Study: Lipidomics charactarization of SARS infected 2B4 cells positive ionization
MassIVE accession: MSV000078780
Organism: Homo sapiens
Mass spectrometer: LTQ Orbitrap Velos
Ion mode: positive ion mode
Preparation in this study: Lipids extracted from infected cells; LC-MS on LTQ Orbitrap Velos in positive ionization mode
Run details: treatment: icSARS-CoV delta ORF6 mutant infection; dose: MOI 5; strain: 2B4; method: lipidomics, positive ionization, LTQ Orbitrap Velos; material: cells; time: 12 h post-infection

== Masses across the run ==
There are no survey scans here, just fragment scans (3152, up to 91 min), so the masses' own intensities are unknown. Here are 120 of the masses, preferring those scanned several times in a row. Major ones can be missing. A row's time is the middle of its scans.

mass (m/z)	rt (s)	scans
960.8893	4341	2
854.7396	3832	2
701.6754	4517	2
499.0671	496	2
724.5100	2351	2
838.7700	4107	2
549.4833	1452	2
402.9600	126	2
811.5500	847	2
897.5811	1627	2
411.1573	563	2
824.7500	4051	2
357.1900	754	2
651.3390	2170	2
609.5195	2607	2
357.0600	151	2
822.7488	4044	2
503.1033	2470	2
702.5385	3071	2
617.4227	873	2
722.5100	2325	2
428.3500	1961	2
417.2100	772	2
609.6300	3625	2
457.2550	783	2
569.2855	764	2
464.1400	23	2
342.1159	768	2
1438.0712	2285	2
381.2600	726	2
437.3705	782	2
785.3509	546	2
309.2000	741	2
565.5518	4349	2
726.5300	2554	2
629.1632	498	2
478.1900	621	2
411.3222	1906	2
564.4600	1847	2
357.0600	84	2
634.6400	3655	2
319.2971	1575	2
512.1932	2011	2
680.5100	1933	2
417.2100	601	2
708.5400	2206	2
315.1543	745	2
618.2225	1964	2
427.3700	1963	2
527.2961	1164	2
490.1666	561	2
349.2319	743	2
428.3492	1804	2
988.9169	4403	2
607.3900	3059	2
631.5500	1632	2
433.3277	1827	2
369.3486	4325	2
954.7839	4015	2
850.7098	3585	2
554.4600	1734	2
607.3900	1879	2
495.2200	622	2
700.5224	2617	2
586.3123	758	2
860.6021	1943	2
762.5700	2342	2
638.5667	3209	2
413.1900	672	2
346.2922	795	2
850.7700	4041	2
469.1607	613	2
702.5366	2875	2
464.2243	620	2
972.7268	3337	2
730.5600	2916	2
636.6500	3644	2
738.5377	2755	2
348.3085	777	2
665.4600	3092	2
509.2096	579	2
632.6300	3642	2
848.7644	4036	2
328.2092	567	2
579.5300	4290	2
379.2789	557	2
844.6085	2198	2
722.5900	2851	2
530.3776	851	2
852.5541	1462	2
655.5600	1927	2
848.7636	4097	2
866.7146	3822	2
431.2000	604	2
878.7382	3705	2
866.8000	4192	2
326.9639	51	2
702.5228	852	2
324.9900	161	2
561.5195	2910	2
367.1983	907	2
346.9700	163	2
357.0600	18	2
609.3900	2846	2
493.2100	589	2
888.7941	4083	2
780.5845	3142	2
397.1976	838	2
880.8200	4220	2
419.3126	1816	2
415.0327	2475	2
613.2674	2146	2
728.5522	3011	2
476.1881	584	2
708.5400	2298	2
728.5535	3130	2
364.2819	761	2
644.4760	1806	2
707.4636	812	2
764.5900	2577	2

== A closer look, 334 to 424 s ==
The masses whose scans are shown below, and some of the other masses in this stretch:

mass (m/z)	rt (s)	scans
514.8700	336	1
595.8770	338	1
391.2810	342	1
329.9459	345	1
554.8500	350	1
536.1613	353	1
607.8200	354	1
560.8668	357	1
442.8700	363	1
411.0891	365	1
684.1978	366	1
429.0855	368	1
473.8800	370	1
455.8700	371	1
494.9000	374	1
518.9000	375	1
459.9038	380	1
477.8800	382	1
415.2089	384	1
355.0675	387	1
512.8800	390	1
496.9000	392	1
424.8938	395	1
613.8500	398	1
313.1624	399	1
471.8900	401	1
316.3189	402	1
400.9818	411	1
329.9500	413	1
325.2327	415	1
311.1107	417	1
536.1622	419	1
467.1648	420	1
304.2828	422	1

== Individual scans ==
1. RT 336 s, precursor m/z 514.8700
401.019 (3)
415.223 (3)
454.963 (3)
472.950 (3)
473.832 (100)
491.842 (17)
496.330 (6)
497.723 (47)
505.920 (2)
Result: Likely inorganic or metal-containing ion. A better scan would help confirm this.

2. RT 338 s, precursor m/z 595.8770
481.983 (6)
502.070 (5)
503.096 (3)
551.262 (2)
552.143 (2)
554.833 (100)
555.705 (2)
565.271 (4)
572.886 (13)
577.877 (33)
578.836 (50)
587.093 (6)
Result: Likely inorganic or metal-containing ion.

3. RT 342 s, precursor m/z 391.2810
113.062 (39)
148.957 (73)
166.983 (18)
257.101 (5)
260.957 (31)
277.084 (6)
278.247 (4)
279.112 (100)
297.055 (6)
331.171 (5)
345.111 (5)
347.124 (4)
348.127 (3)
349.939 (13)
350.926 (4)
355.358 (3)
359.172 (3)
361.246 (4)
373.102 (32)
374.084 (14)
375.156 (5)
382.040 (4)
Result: Ion formula probably C24H39O4+. A better scan would help confirm this. Much of the strong signal is not assigned to this ion.

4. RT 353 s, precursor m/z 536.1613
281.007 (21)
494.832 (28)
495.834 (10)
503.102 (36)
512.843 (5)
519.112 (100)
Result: Likely siloxane background ion. A better scan would help confirm this.

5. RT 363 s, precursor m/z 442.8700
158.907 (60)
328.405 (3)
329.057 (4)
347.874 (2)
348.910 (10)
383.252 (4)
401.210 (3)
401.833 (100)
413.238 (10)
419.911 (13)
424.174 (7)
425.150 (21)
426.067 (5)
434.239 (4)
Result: Likely inorganic or metal-containing ion. A better scan would help confirm this.

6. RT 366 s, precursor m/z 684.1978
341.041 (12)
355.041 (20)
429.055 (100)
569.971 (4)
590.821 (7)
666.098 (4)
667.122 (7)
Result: Likely siloxane background ion. A better scan would help confirm this.

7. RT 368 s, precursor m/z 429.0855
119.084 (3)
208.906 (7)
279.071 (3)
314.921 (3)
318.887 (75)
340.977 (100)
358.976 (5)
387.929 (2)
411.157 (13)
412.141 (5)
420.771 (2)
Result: Likely siloxane background ion. A better scan would help confirm this.

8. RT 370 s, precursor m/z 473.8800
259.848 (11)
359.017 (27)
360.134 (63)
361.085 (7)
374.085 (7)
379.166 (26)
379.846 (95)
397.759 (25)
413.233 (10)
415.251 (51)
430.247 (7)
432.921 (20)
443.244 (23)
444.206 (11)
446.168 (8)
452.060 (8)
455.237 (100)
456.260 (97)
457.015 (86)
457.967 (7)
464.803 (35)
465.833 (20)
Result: Likely inorganic or metal-containing ion. A better scan would help confirm this.

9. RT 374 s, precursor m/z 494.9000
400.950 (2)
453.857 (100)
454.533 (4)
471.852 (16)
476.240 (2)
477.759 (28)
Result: Likely inorganic or metal-containing ion. A better scan would help confirm this.

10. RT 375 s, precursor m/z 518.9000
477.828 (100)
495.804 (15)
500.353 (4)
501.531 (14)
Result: Likely inorganic or metal-containing ion. A better scan would help confirm this.

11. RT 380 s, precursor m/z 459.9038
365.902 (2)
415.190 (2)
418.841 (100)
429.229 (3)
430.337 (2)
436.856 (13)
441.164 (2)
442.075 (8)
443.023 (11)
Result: Likely inorganic or metal-containing ion. A better scan would help confirm this.

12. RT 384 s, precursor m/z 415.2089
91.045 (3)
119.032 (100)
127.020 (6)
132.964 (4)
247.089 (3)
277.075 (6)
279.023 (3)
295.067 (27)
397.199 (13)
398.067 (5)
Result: Ion formula probably C24H31O6+.
Peak assignments: 397.199 C24H29O5+ | 119.032 C4H7O4+

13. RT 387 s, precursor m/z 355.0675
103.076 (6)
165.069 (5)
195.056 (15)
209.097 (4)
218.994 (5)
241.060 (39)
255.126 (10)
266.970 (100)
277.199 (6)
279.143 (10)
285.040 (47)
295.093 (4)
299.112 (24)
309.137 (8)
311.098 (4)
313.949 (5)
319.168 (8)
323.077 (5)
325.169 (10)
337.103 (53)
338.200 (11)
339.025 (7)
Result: Likely siloxane background ion. A better scan would help confirm this.

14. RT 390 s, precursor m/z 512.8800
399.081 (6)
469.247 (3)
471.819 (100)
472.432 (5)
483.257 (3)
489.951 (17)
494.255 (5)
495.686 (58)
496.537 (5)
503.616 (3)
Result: Likely inorganic or metal-containing ion. A better scan would help confirm this.

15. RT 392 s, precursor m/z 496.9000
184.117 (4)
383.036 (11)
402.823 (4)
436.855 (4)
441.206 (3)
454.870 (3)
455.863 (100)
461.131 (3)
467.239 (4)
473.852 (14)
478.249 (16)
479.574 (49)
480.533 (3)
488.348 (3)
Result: Likely inorganic or metal-containing ion. A better scan would help confirm this.

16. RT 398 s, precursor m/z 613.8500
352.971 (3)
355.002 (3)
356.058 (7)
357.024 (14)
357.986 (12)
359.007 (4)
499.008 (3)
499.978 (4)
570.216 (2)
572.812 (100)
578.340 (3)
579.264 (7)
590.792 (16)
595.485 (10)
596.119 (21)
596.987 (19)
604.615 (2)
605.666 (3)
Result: Likely inorganic or metal-containing ion. A better scan would help confirm this.

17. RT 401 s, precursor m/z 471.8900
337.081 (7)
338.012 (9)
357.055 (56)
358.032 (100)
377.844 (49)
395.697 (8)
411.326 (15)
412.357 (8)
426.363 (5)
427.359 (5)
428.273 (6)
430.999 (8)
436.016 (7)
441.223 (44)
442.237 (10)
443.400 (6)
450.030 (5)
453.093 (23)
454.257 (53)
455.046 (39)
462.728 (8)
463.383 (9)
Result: Likely inorganic or metal-containing ion. A better scan would help confirm this.

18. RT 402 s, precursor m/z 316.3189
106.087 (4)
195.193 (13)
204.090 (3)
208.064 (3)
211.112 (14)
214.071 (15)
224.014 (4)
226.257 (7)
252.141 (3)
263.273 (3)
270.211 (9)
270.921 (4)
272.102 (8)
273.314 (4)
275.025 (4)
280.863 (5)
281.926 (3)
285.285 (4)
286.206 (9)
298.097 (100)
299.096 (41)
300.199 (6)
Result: Ion formula probably C19H42NO2+. Much of the strong signal is not assigned to this ion.

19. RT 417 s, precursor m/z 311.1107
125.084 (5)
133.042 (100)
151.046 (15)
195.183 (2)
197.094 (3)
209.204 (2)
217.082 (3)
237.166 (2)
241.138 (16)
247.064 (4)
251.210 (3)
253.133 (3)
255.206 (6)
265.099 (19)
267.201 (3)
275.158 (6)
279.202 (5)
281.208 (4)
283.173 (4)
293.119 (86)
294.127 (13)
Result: Ion formula probably C16H15N4O3+. A better scan would help confirm this. Much of the strong signal is not assigned to this ion.

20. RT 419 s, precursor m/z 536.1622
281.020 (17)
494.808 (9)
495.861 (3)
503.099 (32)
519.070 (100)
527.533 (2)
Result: Likely siloxane background ion. A better scan would help confirm this.

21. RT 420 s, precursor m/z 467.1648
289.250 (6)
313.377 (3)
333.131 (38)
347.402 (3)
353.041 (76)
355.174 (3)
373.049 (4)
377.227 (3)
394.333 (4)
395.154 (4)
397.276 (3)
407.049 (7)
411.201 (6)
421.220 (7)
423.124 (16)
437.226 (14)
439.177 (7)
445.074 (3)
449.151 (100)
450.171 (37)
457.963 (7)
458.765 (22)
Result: Ion formula probably C24H28NaO8+. A better scan would help confirm this.

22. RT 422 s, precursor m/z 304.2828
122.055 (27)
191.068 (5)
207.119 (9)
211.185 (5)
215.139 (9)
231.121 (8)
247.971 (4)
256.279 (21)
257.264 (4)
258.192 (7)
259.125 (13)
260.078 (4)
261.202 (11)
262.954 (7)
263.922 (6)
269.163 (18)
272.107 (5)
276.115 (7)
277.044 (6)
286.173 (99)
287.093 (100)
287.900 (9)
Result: Composition C17H38NO3+; not identified further. A better scan would help confirm this. Much of the strong signal is not assigned to this ion.

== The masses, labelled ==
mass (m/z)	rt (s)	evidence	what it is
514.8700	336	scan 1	probably an inorganic or metal-containing ion
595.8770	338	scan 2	probably an inorganic or metal-containing ion
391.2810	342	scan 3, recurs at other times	tentatively C24H39O4+ (the spectrum may be mixed) (perhaps background, or a peak's tail)
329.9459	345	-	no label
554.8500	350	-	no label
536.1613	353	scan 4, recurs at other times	probably a siloxane background ion (perhaps background, or a peak's tail)
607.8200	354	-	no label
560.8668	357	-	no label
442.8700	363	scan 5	probably an inorganic or metal-containing ion
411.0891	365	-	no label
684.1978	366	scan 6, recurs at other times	probably a siloxane background ion (perhaps background, or a peak's tail)
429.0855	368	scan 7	probably a siloxane background ion
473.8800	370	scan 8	probably an inorganic or metal-containing ion
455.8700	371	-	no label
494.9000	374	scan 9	probably an inorganic or metal-containing ion
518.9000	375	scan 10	probably an inorganic or metal-containing ion
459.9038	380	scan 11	probably an inorganic or metal-containing ion
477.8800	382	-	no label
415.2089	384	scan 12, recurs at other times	tentatively C24H31O6+ (perhaps background, or a peak's tail)
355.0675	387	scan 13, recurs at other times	probably a siloxane background ion (perhaps background, or a peak's tail)
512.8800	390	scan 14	probably an inorganic or metal-containing ion
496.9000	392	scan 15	probably an inorganic or metal-containing ion
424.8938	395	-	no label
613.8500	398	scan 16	probably an inorganic or metal-containing ion
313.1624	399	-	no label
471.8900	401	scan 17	probably an inorganic or metal-containing ion
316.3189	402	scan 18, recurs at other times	tentatively C19H42NO2+ (the spectrum may be mixed) (perhaps background, or a peak's tail)
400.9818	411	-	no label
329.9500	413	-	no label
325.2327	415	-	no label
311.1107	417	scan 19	tentatively C16H15N4O3+ (the spectrum may be mixed)
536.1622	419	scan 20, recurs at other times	probably a siloxane background ion (perhaps background, or a peak's tail)
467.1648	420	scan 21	tentatively C24H28NaO8+
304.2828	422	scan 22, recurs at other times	probably C17H38NO3+ (the spectrum may be mixed) (perhaps background, or a peak's tail)